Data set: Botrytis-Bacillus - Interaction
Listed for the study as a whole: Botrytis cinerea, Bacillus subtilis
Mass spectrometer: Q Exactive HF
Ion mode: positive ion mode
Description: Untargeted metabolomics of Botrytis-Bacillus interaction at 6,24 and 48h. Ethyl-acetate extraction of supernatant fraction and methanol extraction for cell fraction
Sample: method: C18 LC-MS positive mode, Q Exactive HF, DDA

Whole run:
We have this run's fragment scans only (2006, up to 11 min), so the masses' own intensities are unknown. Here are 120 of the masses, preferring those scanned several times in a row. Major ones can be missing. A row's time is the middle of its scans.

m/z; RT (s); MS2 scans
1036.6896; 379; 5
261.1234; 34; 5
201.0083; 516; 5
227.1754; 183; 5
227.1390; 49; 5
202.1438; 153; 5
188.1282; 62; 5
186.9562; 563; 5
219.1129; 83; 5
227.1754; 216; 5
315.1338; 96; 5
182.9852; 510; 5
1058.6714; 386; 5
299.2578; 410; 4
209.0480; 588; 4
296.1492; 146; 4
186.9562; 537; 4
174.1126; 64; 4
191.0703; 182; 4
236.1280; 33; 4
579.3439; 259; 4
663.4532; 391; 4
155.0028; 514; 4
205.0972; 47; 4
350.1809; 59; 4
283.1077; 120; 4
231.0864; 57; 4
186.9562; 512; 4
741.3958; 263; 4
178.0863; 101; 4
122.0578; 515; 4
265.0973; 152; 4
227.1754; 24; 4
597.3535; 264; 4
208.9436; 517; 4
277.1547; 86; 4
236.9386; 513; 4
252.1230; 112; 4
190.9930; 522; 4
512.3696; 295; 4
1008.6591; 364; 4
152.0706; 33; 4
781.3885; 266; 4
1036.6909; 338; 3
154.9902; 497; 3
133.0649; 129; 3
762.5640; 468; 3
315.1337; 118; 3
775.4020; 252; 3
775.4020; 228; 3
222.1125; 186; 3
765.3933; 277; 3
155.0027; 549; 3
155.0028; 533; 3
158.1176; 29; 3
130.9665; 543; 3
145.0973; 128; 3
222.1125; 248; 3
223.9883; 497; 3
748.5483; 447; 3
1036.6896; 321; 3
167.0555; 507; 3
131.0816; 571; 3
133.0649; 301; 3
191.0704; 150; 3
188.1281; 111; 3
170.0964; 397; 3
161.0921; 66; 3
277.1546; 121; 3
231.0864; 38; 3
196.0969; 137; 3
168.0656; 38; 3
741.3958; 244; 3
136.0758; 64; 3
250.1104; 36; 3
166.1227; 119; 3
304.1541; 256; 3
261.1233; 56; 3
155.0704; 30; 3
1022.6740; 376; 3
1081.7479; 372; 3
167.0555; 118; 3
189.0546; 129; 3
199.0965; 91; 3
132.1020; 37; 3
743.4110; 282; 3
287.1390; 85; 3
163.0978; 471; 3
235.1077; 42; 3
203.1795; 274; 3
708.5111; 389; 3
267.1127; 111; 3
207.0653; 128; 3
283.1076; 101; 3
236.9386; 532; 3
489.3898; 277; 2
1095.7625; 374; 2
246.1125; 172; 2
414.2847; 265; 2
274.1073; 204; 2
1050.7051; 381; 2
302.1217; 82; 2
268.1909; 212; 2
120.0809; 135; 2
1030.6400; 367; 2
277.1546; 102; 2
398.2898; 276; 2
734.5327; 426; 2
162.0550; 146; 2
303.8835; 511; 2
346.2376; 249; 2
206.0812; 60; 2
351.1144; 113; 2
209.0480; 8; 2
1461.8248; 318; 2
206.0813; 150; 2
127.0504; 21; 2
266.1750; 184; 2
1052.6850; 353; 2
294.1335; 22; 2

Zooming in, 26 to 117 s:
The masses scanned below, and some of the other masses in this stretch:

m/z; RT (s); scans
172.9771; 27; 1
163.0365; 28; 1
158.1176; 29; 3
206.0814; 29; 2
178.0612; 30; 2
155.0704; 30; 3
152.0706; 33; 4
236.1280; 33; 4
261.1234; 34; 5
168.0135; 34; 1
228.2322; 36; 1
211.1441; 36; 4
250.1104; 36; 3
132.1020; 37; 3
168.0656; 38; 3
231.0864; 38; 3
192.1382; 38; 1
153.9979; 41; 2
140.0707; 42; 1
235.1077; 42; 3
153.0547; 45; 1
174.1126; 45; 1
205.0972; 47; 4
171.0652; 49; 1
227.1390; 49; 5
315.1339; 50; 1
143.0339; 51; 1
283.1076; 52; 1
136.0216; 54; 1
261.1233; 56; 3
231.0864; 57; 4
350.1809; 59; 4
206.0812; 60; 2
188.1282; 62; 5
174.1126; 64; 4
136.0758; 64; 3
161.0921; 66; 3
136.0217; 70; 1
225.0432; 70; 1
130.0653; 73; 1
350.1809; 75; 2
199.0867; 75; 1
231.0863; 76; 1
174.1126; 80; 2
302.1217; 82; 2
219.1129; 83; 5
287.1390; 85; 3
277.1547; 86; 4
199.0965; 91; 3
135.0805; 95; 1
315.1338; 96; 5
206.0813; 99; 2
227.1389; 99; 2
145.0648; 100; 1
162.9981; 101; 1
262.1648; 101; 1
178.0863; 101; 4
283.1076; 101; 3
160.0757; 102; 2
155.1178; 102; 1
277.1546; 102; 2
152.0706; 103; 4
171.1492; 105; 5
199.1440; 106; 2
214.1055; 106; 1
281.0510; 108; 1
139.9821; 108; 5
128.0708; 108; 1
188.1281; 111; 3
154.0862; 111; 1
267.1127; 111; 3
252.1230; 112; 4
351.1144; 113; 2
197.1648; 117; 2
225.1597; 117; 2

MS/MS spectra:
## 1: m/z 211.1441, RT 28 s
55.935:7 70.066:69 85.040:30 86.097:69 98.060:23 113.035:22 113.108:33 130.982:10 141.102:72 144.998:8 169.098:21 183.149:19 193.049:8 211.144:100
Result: Fragments: 141.102 C7H13N2O+, 86.097 C5H12N+, 70.066 C4H8N+. C11H19N2O2+; most likely C11H18N2O2 as [M+H]+. No structure assigned. Confidence 0.95. Class: Carboxylic acids and derivatives.
Candidates for C11H18N2O2 [M+H]+, with the chance of each: Cyclo(proline-leucine), CC(C)CC1NC(=O)C2CCCN2C1=O, p=22%; not listed, p=78%

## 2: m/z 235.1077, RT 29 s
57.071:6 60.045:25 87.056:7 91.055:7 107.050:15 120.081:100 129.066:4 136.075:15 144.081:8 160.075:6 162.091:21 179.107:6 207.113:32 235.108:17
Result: C12H15N2O3+; most likely C12H14N2O3 as [M+H]+. No structure assigned. Confidence 0.73. Class: Carboxylic acids and derivatives.
Candidates, with the chance of each: CYCLO(-PHE-SER), O=C1NC(Cc2ccccc2)C(=O)NC1CO as [M+H]+, p=39%; cyclo(L-Tyr-Ala), CC1NC(=O)C(Cc2ccc(O)cc2)NC1=O as [M+H]+, p=4%; Ser-phe, NC(CO)C(=O)NC(Cc1ccccc1)C(=O)O as [M+H-H2O]+, p=4%; not listed, p=53%

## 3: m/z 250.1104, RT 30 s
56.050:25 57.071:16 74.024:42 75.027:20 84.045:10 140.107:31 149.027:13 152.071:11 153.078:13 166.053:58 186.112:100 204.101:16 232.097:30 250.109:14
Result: C10H20NO4S+; most likely C10H19NO4S as [M+H]+. No structure assigned. Confidence 0.98. Class: Carboxylic acids and derivatives.
Candidates for C10H19NO4S [M+H]+, with the chance of each: CCCCC(=O)NC(CCS(C)=O)C(=O)O (in silico), p=12%; not listed, p=88%

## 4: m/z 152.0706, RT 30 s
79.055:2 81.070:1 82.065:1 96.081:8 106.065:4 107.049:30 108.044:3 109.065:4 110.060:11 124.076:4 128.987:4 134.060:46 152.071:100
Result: Peaks explained: 134.060 C8H8NO+, 124.076 C7H10NO+, 110.060 C6H8NO+, 107.049 C7H7O+, 106.065 C7H8N+, 96.081 C6H10N+. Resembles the [M+H-H2O]+ spectrum of 3,4-dihydroxyphenylglycol (OCC(O)c1ccc(O)c(O)c1, m/z 153.0546); the precursor differs by +HN -O. 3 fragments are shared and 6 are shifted. Ion formula C8H10NO2+. Probably O replaced by NH (such as acid to amide); the site is not known. The scaffold is a hypothesis.

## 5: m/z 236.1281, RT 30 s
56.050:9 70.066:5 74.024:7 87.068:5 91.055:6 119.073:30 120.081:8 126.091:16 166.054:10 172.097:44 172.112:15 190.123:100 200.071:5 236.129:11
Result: Fragments: 190.123 C12H16NO+, 172.112 C12H14N+, 172.097 C8H14NO3+, 126.091 C7H12NO+, 120.081 C8H10N+, 56.050 C3H6N+. C13H18NO3+; most likely C13H17NO3 as [M+H]+. No structure assigned. Confidence 0.96. Class: Carboxylic acids and derivatives.
Candidates for C13H17NO3 [M+H]+, with the chance of each: CC(=O)C(C)NC(Cc1ccccc1)C(=O)O (in silico), p=15%; not listed, p=85%

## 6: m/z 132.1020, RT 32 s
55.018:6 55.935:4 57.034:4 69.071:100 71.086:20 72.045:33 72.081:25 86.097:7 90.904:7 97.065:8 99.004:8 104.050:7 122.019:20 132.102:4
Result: Peaks explained: 72.081 C4H10N+, 72.045 C3H6NO+, 69.071 C5H9+. C6H14NO2+; most likely C6H13NO2 as [M+H]+. No structure assigned. Confidence 0.97.
Candidates for C6H13NO2 [M+H]+, with the chance of each: 2-hydroxy-4-methylpentanamide, CC(C)CC(O)C(N)=O, p=7%; 2-hydroxy-3-methylpentanamide, CCC(C)C(O)C(N)=O, p=5%; 2-hydroxyhexanamide, CCCCC(O)C(N)=O, p=4%; not listed, p=84%

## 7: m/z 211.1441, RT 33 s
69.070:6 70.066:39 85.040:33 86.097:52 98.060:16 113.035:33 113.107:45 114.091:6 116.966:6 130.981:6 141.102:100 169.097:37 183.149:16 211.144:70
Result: C11H19N2O2+; most likely C11H18N2O2 as [M+H]+. No structure assigned. Confidence 0.97. Class: Carboxylic acids and derivatives.
Candidates for C11H18N2O2 [M+H]+, with the chance of each: Cyclo(proline-leucine), CC(C)CC1NC(=O)C2CCCN2C1=O, p=22%; not listed, p=78%

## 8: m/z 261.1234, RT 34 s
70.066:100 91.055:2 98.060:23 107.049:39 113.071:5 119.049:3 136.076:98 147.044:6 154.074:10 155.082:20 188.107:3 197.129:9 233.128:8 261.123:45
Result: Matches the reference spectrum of cyclo(tyrosyl-prolyl). Formula C14H16N2O3, ion [M+H]+, structure O=C1C(Cc2ccc(O)cc2)N=C(O)C2CCCN12. Stereochemistry is not determined. Compound class: Organic acids and derivatives > Carboxylic acids and derivatives.

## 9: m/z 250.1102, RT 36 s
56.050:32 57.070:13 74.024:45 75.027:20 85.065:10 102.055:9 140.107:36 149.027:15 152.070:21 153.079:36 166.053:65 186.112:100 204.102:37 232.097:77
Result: Assigned ions: 186.112 C9H16NO3+, 166.053 C5H12NO3S+, 152.070 C8H10NO2+, 140.107 C8H14NO+, 74.024 C2H4NO2+, 56.050 C3H6N+. C10H20NO4S+; most likely C10H19NO4S as [M+H]+. No structure assigned. Confidence 0.97. Class: Carboxylic acids and derivatives.
Candidates for C10H19NO4S [M+H]+, with the chance of each: CCCCC(=O)NC(CCS(C)=O)C(=O)O (in silico), p=12%; not listed, p=88%

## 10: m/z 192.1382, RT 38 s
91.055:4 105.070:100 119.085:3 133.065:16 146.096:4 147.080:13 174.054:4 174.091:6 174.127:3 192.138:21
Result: Peaks explained: 147.080 C10H11O+, 133.065 C9H9O+, 105.070 C8H9+. Ion formula C12H18NO+; adduct and structure open. Confidence 0.98.

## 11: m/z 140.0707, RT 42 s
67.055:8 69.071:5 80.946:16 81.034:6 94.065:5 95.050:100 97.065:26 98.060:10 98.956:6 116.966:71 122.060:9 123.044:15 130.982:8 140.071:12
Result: Peaks explained: 123.044 C7H7O2+, 97.065 C6H9O+, 95.050 C6H7O+. Ion formula C7H10NO2+; adduct and structure open. Confidence 0.99.

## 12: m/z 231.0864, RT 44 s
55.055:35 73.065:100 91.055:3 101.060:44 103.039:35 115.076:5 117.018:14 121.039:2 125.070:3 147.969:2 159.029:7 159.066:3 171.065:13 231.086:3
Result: Losses from the precursor: C2H4O2 to 171.065, C6H8O6 to 55.055. Ion formula probably C10H15O6+. Confidence 0.81.

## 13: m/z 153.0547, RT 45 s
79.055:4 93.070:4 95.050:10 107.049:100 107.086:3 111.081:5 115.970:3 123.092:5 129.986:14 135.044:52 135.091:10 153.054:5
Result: C8H9O3+; most likely C8H8O3 as [M+H]+. No structure assigned. Confidence 0.95.
Candidates for C8H8O3 [M+H]+, with the chance of each: 4-hydroxyphenylacetic acid, O=C(O)Cc1ccc(O)cc1, p=5%; 2-Hydroxyphenylacetic acid, O=C(O)Cc1ccccc1O, p=5%; Phenoxyacetic acid, O=C(O)COc1ccccc1, p=4%; 2,4'-dihydroxyacetophenone, O=C(CO)c1ccc(O)cc1, p=3%; not listed, p=83%

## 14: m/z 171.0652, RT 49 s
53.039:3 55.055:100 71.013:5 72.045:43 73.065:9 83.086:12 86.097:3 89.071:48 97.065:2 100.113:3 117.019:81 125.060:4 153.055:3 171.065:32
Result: Ion formula C8H11O4+; adduct and structure open. Confidence 0.99.

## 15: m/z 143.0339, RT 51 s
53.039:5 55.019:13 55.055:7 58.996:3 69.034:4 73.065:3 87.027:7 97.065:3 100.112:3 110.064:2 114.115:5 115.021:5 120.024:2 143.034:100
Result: Losses from the precursor: C2H2O3 to 69.034. Fragments with one fitting formula: 69.034 C4H5O+, 55.055 C4H7+, 53.039 C4H5+. Formula: undetermined. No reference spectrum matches.

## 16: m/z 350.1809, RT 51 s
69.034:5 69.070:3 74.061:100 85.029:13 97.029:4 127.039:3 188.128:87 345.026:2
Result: Ion formula C15H28NO8+; adduct and structure open. Confidence 1.00.

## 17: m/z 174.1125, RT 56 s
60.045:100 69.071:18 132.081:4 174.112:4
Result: Fragment formulas: 69.071 C5H9+, 60.045 C2H6NO+. C8H16NO3+; most likely C8H15NO3 as [M+H]+. No structure assigned. Confidence 0.91. Class: Carboxylic acids and derivatives.

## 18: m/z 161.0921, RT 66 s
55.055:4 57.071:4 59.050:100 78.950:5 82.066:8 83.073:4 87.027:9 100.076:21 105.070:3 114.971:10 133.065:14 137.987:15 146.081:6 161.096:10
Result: Fragments: 100.076 C5H10NO+, 59.050 C3H7O+. Ion formula C6H13N2O3+; adduct and structure open. Confidence 0.99.

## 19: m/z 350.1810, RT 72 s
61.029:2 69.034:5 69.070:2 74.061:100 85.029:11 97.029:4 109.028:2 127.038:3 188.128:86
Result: Ion formula C15H28NO8+; adduct and structure open. Confidence 1.00.

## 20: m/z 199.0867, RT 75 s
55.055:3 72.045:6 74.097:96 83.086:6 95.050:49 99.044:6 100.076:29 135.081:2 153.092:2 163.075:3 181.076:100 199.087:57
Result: Fragment formulas: 181.076 C12H9N2+, 95.050 C6H7O+, 72.045 C3H6NO+. C12H11N2O+; most likely C12H10N2O as [M+H]+. No structure assigned. Confidence 0.94.
Candidates for C12H10N2O [M+H]+, with the chance of each: OCc1nccc2c1[nH]c1ccccc12, p=18%; 9H-pyrido[3,4-b]indol-3-ylmethanol, OCc1cc2c(cn1)[nH]c1ccccc12, p=9%; not listed, p=73%

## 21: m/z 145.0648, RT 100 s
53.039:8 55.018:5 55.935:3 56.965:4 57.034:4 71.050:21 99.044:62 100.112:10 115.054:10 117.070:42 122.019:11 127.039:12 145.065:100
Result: Losses from the precursor: CO to 117.070, CH2O to 115.054. Assigned ions: 117.070 C9H9+, 115.054 C9H7+, 57.034 C3H5O+, 55.018 C3H3O+, 53.039 C4H5+. Ion formula C10H9O+; adduct and structure open.

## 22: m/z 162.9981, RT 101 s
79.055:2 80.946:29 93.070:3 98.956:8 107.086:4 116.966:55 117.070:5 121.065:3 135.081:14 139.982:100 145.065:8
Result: Likely inorganic or metal-containing ion. Confidence 0.80.

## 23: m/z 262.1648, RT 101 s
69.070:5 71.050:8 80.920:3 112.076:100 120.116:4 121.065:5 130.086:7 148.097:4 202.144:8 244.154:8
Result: Peaks explained: 202.144 C10H20NO3+, 112.076 C6H10NO+. C12H24NO5+; most likely C12H23NO5 as [M+H]+. No structure assigned. Confidence 0.91.

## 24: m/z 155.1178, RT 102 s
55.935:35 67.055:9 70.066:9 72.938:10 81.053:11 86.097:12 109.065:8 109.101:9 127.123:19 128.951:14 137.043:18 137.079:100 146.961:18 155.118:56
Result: Losses from the precursor: CO to 127.123. Ion formula probably C8H15N2O+. This scan alone may not settle the call. Much of the strong signal is not assigned to this ion.

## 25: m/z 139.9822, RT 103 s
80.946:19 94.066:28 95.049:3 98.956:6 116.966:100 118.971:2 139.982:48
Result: Likely inorganic or metal-containing ion. Confidence 0.80.

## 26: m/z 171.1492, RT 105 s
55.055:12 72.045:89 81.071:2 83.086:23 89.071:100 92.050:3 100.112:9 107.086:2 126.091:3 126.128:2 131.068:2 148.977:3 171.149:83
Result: C9H19N2O+; most likely C9H18N2O as [M+H]+. No structure assigned. Confidence 0.90.
Candidates for C9H18N2O [M+H]+, with the chance of each: 3-Cyclohexyl-1,1-dimethylurea, CN(C)C(=O)NC1CCCCC1, p=14%; not listed, p=86%

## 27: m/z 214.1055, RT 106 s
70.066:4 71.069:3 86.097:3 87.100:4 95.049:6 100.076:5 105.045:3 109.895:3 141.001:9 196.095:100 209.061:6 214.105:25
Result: Losses from the precursor: H2O to 196.095. Ion formula probably C8H17NNaO4+. This scan alone may not settle the call. Confidence 0.73.

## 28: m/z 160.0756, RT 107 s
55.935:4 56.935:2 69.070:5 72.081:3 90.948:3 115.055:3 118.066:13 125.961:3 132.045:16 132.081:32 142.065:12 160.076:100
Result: Ion formula C10H10NO+; adduct and structure open. Confidence 1.00.

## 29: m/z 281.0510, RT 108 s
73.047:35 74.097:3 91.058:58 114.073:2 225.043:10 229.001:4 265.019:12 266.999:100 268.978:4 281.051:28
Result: Likely siloxane background ion. Confidence 0.95.

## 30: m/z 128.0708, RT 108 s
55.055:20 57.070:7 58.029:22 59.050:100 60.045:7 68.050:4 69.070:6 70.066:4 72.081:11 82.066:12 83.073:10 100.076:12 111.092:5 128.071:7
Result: Fragment formulas: 82.066 C5H8N+, 59.050 C3H7O+, 58.029 C2H4NO+, 55.055 C4H7+. Ion formula C6H10NO2+; adduct and structure open. Confidence 0.97.

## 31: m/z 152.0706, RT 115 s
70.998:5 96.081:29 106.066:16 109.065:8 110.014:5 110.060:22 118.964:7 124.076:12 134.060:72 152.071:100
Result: Ion formula C8H10NO2+; adduct and structure open. Confidence 1.00.

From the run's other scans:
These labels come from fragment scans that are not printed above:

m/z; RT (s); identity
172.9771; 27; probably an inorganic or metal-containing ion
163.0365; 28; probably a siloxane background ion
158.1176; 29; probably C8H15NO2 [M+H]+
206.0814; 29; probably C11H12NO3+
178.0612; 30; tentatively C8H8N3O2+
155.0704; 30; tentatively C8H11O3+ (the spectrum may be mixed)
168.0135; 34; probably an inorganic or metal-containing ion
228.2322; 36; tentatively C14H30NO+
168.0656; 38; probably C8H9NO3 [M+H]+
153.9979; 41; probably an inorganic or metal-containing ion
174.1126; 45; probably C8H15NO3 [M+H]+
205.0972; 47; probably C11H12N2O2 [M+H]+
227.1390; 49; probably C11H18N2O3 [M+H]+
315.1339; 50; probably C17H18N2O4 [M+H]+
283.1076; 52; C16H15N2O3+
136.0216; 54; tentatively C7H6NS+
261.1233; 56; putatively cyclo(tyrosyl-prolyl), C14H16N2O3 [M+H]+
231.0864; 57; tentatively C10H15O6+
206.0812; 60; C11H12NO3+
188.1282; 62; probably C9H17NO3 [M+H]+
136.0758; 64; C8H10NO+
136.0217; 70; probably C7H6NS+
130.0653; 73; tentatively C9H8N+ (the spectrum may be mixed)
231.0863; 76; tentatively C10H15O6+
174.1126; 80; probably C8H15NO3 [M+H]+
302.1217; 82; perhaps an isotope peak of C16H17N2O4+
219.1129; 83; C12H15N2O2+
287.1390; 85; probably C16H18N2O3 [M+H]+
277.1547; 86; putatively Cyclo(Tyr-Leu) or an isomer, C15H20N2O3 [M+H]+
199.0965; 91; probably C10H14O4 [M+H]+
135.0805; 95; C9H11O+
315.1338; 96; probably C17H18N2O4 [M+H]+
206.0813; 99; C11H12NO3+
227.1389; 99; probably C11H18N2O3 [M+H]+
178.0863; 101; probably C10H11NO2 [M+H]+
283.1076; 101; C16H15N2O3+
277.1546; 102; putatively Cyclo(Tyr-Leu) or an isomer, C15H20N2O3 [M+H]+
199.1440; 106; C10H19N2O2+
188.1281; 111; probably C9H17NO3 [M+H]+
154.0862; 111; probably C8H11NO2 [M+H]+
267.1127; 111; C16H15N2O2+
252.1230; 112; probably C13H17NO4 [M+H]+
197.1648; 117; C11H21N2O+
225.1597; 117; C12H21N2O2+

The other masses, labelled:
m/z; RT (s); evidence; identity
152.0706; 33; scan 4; C8H10NO2+
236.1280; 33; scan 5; probably C13H17NO3 [M+H]+
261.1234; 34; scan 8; putatively cyclo(tyrosyl-prolyl), C14H16N2O3 [M+H]+
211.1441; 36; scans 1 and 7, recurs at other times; probably C11H18N2O2 [M+H]+ (perhaps background, or a peak's tail)
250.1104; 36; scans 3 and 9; probably C10H19NO4S [M+H]+
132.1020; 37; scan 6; probably C6H13NO2 [M+H]+
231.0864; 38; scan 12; tentatively C10H15O6+
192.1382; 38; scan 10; C12H18NO+
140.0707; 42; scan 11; C7H10NO2+
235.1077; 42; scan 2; probably C12H14N2O3 [M+H]+
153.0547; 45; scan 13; probably C8H8O3 [M+H]+
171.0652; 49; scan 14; C8H11O4+
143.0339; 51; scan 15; not assigned
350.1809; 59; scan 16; C15H28NO8+
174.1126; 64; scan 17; probably C8H15NO3 [M+H]+
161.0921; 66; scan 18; C6H13N2O3+
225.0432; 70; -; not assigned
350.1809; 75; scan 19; C15H28NO8+
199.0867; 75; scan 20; probably C12H10N2O [M+H]+
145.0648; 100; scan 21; probably C10H9O+
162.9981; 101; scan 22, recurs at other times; probably an inorganic or metal-containing ion (perhaps background, or a peak's tail)
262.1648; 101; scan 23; probably C12H23NO5 [M+H]+
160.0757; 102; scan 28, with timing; probably [M+H-H2O]+ of the molecule that gives 178.0863 (C10H11NO2)
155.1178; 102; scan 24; tentatively C8H15N2O+ (the spectrum may be mixed)
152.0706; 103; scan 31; C8H10NO2+
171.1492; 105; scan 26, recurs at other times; probably C9H18N2O [M+H]+ (perhaps background, or a peak's tail)
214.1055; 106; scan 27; tentatively C8H17NNaO4+
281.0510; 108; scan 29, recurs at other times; probably a siloxane background ion (perhaps background, or a peak's tail)
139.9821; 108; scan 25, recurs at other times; probably an inorganic or metal-containing ion (perhaps background, or a peak's tail)
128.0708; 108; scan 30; C6H10NO2+
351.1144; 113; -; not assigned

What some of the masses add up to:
- At 101 s, 2 masses probably come from one molecule, C10H11NO2: 178.0863 [M+H]+ and 160.0757 [M+H-H2O]+.